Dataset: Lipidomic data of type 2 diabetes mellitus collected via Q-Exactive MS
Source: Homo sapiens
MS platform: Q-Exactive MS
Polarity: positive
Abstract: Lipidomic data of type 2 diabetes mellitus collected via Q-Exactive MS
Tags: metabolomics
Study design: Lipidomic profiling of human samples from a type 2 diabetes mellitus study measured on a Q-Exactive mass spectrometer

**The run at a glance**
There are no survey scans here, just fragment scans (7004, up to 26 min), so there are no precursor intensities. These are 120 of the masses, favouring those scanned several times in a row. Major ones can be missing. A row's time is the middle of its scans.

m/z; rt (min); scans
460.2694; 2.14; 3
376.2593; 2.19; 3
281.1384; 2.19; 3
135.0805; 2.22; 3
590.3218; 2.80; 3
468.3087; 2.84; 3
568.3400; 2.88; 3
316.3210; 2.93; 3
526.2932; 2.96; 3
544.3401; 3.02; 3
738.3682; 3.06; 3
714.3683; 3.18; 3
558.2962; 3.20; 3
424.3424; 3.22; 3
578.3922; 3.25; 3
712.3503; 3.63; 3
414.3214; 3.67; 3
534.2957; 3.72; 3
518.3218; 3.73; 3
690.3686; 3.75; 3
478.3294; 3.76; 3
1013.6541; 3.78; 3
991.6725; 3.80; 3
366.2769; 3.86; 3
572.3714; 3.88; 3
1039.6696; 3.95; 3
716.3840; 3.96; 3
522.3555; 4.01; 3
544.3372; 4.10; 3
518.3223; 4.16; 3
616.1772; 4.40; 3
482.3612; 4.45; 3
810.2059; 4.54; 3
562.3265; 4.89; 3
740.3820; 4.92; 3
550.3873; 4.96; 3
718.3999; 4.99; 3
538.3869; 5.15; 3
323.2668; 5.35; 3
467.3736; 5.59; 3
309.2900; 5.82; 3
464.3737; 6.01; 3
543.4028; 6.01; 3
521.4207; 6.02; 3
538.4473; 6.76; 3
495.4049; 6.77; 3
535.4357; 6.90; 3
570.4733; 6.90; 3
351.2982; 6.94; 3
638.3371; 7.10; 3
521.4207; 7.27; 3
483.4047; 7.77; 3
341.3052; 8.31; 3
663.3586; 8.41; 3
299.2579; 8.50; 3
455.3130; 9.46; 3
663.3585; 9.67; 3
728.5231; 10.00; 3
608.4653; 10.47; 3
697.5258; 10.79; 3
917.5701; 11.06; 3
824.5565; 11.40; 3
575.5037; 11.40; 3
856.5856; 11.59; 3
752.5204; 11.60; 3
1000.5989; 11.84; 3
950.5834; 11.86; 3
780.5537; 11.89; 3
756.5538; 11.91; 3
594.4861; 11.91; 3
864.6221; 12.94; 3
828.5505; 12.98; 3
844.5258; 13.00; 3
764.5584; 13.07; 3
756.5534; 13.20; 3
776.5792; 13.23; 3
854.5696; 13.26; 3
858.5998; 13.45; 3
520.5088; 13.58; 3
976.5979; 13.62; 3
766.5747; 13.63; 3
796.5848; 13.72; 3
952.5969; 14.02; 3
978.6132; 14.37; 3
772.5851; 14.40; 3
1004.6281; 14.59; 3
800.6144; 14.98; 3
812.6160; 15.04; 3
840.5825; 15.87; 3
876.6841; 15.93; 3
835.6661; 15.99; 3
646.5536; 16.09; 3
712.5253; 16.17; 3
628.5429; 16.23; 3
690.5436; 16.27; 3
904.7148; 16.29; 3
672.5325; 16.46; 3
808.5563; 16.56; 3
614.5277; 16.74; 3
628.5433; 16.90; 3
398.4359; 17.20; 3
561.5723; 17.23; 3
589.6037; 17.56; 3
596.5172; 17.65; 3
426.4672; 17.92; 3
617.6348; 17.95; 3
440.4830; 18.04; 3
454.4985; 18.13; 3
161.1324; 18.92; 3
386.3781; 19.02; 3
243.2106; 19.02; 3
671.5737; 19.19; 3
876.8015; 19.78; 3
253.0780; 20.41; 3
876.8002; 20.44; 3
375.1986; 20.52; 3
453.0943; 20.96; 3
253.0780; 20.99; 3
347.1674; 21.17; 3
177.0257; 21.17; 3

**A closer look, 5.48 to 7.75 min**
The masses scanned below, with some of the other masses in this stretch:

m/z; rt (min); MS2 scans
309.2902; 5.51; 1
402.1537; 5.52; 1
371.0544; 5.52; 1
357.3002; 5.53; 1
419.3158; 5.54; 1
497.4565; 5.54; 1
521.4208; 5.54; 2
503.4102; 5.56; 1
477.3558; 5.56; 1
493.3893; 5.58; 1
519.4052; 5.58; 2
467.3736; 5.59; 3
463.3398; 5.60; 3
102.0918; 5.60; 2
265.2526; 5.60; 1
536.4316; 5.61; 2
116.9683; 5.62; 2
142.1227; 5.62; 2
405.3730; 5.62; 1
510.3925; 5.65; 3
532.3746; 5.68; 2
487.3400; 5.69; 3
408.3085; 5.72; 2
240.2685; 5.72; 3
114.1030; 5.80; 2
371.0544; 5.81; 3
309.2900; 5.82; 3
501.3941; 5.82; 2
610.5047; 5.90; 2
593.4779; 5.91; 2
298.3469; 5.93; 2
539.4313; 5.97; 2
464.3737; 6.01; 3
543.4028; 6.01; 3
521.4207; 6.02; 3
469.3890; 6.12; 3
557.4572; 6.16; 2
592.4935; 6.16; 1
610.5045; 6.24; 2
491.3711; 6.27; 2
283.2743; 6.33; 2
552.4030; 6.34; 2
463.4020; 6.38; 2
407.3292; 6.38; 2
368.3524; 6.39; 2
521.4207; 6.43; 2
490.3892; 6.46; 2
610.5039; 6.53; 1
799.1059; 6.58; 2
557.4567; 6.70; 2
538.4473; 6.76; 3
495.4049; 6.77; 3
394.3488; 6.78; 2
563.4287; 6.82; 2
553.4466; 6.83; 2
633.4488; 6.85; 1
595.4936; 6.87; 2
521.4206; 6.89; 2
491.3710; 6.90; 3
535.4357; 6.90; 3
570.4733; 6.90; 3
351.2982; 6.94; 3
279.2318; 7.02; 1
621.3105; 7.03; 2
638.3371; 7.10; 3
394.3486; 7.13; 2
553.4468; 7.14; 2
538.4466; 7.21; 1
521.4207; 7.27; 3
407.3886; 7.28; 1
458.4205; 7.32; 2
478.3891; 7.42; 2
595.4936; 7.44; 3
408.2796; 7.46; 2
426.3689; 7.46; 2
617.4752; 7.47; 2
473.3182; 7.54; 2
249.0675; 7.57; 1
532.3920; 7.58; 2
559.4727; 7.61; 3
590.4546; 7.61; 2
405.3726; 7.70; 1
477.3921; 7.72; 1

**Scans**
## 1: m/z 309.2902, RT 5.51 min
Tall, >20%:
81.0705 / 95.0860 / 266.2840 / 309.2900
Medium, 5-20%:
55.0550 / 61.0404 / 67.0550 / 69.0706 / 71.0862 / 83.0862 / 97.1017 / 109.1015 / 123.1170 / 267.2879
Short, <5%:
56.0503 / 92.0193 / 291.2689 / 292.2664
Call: Precursor loses HNCO to 266.2840. Assigned ions: 95.0860 C7H11+, 81.0705 C6H9+, 67.0550 C5H7+. The ion is C19H37N2O+. Likely class: Carboximidic acids and derivatives.

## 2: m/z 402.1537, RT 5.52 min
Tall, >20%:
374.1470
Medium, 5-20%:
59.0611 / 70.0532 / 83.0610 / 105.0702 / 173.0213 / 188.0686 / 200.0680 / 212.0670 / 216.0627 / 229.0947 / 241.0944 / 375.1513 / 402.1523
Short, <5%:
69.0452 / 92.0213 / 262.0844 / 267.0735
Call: Small ions: 105.0702 C8H9+, 83.0610 C4H7N2+. Candidate ion formulas, none certain: C15H22ClN9NaO+, score 0.34. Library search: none.

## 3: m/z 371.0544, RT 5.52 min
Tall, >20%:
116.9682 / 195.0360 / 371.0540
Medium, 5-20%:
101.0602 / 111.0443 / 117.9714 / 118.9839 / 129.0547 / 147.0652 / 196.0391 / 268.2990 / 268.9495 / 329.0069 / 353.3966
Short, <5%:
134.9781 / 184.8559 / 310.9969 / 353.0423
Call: Reads as metal adduct ion.

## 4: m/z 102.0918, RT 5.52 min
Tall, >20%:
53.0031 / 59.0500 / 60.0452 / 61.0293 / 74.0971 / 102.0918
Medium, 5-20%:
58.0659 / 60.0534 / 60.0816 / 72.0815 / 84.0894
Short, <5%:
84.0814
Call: Precursor loses CO to 74.0971, C3H6 to 60.0452. Fragment formulas: 74.0971 C4H12N+, 60.0452 C2H6NO+, 59.0500 C3H7O+, 58.0659 C3H8N+. Best ion formula, uncertain: C5H12NO+.

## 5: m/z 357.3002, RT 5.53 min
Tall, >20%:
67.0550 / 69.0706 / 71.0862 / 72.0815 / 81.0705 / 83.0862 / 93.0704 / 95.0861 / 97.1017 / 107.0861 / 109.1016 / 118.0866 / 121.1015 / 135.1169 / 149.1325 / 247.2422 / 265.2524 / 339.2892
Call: The ion is C21H41O4+. Likely class: Glycerolipids.

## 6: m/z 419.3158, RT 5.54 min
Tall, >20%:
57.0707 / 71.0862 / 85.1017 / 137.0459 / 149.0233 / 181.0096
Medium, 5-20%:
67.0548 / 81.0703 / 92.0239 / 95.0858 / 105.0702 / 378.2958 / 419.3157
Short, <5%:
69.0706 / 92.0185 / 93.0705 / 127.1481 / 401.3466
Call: Fragments: 149.0233 C8H5O3+, 71.0862 C5H11+. C26H43O4+; most likely C26H42O4 as [M+H]+. No structure assigned. Likely class: Benzene and substituted derivatives.

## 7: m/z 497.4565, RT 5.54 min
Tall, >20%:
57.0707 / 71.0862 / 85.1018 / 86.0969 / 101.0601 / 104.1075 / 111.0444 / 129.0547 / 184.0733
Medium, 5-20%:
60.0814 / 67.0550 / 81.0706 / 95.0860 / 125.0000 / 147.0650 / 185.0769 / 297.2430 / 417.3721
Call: Small ions: 129.0547 C6H9O3+, 104.1075 C5H14NO+, 101.0601 C5H9O2+, 85.1018 C6H13+, 71.0862 C5H11+. No formula scored well. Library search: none.

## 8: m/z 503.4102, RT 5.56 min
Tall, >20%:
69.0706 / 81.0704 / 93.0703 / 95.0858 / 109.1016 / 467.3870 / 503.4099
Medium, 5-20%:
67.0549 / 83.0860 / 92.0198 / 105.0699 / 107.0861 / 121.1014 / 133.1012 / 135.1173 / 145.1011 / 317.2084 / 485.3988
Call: The ion is C32H55O4+.

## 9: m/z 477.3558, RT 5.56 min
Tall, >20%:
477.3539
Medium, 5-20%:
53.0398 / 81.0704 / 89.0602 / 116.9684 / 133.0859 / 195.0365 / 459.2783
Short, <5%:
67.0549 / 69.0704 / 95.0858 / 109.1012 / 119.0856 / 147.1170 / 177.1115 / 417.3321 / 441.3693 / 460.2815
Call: Small ions: 95.0858 C7H11+, 89.0602 C4H9O2+, 81.0704 C6H9+, 69.0704 C5H9+, 67.0549 C5H7+. No formula scored well. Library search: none.

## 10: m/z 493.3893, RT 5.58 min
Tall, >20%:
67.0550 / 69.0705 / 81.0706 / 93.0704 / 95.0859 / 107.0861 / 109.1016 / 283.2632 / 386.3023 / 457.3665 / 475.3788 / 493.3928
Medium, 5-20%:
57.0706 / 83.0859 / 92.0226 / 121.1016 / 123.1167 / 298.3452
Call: Assigned ions: 475.3788 C30H51O4+, 95.0859 C7H11+, 81.0706 C6H9+, 67.0550 C5H7+. C30H53O5+; most likely C30H52O5 as [M+H]+. No structure assigned.

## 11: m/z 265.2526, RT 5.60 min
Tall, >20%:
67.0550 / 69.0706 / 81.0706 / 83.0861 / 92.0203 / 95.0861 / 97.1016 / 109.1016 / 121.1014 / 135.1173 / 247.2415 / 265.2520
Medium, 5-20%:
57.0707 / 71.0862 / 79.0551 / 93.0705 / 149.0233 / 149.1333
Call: Fragments: 135.1173 C10H15+, 95.0861 C7H11+, 81.0706 C6H9+, 67.0550 C5H7+. The ion is C18H33O+. Likely class: Fatty Acyls.

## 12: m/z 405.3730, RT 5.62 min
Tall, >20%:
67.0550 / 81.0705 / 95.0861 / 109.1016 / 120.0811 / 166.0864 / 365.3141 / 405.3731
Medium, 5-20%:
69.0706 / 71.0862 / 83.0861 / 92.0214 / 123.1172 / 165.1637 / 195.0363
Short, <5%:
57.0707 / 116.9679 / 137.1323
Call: Small ions: 120.0811 C8H10N+, 109.1016 C8H13+, 95.0861 C7H11+, 81.0705 C6H9+, 67.0550 C5H7+. No formula scored well. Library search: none.

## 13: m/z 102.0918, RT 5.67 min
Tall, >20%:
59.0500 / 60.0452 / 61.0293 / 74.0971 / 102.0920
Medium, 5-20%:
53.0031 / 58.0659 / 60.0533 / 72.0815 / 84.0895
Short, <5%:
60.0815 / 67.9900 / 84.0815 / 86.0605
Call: Precursor loses CO to 74.0971, C3H6 to 60.0452. Assigned ions: 74.0971 C4H12N+, 60.0452 C2H6NO+, 59.0500 C3H7O+, 58.0659 C3H8N+. Best ion formula, uncertain: C5H12NO+.

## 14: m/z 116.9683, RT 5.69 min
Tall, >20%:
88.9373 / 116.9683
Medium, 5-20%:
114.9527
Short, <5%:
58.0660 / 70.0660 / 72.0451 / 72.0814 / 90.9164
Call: Reads as inorganic or metal-containing ion.

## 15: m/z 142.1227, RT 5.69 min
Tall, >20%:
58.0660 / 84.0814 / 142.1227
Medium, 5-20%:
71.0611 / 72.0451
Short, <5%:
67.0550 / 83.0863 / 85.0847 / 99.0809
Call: Peaks explained: 84.0814 C5H10N+, 72.0451 C3H6NO+, 58.0660 C3H8N+. C8H16NO+; most likely C8H15NO as [M+H]+. No structure assigned.

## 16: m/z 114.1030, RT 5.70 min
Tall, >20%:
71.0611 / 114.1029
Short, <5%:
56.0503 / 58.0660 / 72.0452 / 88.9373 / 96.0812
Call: C5H12N3+; most likely C5H11N3 as [M+H]+. No structure assigned.

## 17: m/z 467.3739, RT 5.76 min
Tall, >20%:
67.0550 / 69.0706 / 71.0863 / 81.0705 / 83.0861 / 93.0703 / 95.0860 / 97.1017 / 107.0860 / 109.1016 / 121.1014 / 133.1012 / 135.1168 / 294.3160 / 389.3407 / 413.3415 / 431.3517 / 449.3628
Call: Assigned ions: 449.3628 C28H49O4+, 109.1016 C8H13+, 95.0860 C7H11+, 81.0705 C6H9+, 69.0706 C5H9+, 67.0550 C5H7+. The ion is C28H51O5+.

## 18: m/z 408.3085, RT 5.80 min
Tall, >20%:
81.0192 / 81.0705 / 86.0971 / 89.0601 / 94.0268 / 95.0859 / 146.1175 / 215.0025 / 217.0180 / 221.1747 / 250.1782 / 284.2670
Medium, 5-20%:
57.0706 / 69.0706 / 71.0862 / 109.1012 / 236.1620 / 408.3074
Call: Small ions: 95.0859 C7H11+, 89.0601 C4H9O2+, 86.0971 C5H12N+, 81.0705 C6H9+, 71.0862 C5H11+. No formula scored well. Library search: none.

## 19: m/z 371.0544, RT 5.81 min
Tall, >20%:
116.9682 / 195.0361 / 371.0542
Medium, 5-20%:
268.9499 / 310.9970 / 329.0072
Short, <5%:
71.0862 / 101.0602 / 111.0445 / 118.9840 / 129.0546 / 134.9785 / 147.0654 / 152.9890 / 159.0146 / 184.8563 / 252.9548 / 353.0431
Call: Reads as metal adduct ion.

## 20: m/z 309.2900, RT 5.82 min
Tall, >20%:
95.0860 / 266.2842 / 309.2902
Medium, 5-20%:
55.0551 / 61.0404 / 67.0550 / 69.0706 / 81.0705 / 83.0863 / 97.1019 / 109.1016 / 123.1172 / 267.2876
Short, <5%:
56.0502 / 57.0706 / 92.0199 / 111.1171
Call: Precursor loses HNCO to 266.2842. Assigned product ions: 95.0860 C7H11+, 83.0863 C6H11+, 81.0705 C6H9+, 69.0706 C5H9+. The ion is C19H37N2O+. Likely class: Carboximidic acids and derivatives.

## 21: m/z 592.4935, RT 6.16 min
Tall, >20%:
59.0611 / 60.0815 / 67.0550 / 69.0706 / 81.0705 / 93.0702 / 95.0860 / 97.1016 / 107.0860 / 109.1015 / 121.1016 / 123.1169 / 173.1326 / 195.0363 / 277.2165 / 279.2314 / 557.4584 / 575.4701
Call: Assigned product ions: 557.4584 C36H61O4+, 277.2165 C18H29O2+, 109.1015 C8H13+, 95.0860 C7H11+, 81.0705 C6H9+, 67.0550 C5H7+. The ion is C36H66NO5+.

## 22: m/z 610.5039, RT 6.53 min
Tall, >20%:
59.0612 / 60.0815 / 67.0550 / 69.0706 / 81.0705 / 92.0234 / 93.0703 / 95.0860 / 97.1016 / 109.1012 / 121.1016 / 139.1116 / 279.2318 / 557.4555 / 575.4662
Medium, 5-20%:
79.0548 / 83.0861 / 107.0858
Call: Assigned product ions: 95.0860 C7H11+, 81.0705 C6H9+. The ion is C36H68NO6+.

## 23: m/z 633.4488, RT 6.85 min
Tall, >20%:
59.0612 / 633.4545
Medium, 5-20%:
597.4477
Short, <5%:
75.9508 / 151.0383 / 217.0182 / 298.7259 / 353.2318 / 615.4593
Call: Best ion formula, uncertain: C36H66KO6+. Another ion of the same compound would help confirm this.

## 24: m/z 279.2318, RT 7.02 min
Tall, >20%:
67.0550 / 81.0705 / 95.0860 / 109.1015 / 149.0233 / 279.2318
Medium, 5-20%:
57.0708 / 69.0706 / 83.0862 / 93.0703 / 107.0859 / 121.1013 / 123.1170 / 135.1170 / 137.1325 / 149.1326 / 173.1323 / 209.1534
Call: Assigned ions: 95.0860 C7H11+, 81.0705 C6H9+. The ion is C18H31O2+. Likely class: Fatty Acyls.

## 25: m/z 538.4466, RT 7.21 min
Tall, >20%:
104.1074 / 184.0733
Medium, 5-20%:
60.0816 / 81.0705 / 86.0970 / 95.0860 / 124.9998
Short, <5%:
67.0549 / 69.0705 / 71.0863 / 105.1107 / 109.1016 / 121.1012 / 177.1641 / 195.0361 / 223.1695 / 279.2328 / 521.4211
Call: Assigned ions: 95.0860 C7H11+, 81.0705 C6H9+. Precursor ion composition C32H60NO5+; no structure assigned.

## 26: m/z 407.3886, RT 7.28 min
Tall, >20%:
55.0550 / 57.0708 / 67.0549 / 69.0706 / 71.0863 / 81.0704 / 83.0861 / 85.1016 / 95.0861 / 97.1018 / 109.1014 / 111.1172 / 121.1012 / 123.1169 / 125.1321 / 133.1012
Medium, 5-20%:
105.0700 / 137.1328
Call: Fragment formulas: 97.1018 C7H13+, 83.0861 C6H11+. Level 3: related to FA 22:1, with +C5H8 (+68.0626 Da). So [M+H]+ of C27H50O2. The scaffold is a hypothesis.

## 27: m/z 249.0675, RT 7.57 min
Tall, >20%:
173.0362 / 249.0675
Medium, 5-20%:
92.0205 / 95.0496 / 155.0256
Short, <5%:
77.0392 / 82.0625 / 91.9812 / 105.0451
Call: Assigned ions: 173.0362 C7H10O3P+, 77.0392 C6H5+. C13H14O3P+; most likely C13H13O3P as [M+H]+. No structure assigned. Likely class: Benzene and substituted derivatives.
Possible structures for C13H13O3P [M+H]+ (probability): [methyl(phenoxy)phosphoryl]oxybenzene, CP(=O)(Oc1ccccc1)Oc1ccccc1 (0.43) | not listed (0.57)

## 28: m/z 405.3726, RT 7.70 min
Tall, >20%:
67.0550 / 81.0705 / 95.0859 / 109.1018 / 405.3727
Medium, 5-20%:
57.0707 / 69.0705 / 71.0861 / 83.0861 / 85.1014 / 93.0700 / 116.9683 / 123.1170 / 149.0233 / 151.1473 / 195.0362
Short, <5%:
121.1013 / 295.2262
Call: Assigned ions: 123.1170 C9H15+, 109.1018 C8H13+, 95.0859 C7H11+, 83.0861 C6H11+, 81.0705 C6H9+, 67.0550 C5H7+. C27H49O2+; most likely C27H48O2 as [M+H]+. No structure assigned. Likely class: Fatty Acyls.

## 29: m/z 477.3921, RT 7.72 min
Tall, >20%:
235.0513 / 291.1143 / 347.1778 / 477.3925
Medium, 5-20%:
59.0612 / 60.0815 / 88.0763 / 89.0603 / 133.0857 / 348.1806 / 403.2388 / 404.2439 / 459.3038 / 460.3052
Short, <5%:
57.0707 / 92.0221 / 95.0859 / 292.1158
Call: Small ions: 95.0859 C7H11+, 89.0603 C4H9O2+, 88.0763 C4H10NO+. No formula scored well. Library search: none.

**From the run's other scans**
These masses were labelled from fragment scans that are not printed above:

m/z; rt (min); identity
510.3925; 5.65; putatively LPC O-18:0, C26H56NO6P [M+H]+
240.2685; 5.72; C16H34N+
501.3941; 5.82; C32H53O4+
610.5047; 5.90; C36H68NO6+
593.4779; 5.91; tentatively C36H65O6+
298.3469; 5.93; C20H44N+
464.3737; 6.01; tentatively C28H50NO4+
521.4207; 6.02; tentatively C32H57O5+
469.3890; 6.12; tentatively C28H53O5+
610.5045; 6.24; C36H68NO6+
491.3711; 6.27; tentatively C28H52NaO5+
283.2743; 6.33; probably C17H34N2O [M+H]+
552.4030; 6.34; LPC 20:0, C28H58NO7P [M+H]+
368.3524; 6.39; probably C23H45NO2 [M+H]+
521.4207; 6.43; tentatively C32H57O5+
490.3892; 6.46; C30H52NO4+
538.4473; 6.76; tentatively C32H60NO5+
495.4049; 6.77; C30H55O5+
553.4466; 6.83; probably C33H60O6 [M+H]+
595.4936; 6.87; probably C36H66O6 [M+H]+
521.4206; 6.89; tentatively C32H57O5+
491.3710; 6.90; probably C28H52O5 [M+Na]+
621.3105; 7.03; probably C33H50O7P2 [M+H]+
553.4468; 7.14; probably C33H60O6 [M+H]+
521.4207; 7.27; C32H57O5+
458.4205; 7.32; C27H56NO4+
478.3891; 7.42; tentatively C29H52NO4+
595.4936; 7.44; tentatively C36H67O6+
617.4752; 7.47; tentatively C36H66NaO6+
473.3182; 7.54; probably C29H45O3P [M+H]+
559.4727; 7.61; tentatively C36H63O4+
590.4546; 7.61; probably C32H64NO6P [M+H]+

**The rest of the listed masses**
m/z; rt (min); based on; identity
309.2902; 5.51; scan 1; C19H37N2O+
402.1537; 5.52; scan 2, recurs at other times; no label (perhaps background, or a peak's tail)
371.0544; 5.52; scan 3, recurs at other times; probably a metal adduct ion (perhaps background, or a peak's tail)
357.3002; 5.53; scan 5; C21H41O4+
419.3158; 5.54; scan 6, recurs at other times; probably C26H42O4 [M+H]+ (perhaps background, or a peak's tail)
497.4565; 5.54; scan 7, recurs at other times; no label (perhaps background, or a peak's tail)
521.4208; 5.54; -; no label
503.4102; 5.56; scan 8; C32H55O4+
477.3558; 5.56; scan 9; no label
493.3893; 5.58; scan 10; probably C30H52O5 [M+H]+
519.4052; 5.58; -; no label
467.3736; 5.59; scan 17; C28H51O5+
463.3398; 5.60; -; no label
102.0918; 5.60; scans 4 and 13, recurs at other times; tentatively C5H12NO+ (perhaps background, or a peak's tail)
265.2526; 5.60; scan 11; C18H33O+
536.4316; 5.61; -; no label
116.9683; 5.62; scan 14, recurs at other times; probably an inorganic or metal-containing ion (perhaps background, or a peak's tail)
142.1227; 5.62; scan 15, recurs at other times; probably C8H15NO [M+H]+ (perhaps background, or a peak's tail)
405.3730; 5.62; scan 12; no label
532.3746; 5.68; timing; probably [M+Na]+ of the molecule that gives 510.3925 (putatively LPC O-18:0)
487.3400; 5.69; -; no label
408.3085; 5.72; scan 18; no label
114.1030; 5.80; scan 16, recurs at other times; probably C5H11N3 [M+H]+ (perhaps background, or a peak's tail)
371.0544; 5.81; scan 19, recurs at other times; probably a metal adduct ion (perhaps background, or a peak's tail)
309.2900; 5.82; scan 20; C19H37N2O+
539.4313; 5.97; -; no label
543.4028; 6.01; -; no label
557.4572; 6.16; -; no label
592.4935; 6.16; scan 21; C36H66NO5+
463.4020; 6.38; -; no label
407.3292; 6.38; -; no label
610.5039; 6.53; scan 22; C36H68NO6+
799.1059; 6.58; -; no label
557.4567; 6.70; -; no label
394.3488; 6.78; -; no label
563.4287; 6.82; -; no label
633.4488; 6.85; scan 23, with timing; probably [M+K]+ of the molecule that gives 595.4936 (C36H66O6)
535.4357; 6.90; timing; probably [M+H-H2O]+ of the molecule that gives 553.4466 (C33H60O6)
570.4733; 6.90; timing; probably [M+NH4]+ of the molecule that gives 553.4466 (C33H60O6)
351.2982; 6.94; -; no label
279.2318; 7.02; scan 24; C18H31O2+
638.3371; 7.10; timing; probably [M+NH4]+ of the molecule that gives 621.3105 (C33H50O7P2)
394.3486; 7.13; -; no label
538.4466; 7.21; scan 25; C32H60NO5+
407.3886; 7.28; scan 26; probably C27H50O2 [M+H]+
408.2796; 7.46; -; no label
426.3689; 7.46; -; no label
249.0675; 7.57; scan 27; probably C13H13O3P [M+H]+
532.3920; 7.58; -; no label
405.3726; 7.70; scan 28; probably C27H48O2 [M+H]+
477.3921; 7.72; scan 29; no label

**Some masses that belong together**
- At 5.65 min, 2 masses probably come from one molecule, putatively LPC O-18:0 (C26H56NO6P): 510.3925 [M+H]+ and 532.3746 [M+Na]+.
- At 6.83 min, 3 masses probably come from one molecule, C33H60O6: 553.4466 [M+H]+, 570.4733 [M+NH4]+ and 535.4357 [M+H-H2O]+.
- At 6.87 min, 2 masses probably come from one molecule, C36H66O6: 595.4936 [M+H]+ and 633.4488 [M+K]+.
- At 7.03 min, 2 masses probably come from one molecule, C33H50O7P2: 621.3105 [M+H]+ and 638.3371 [M+NH4]+.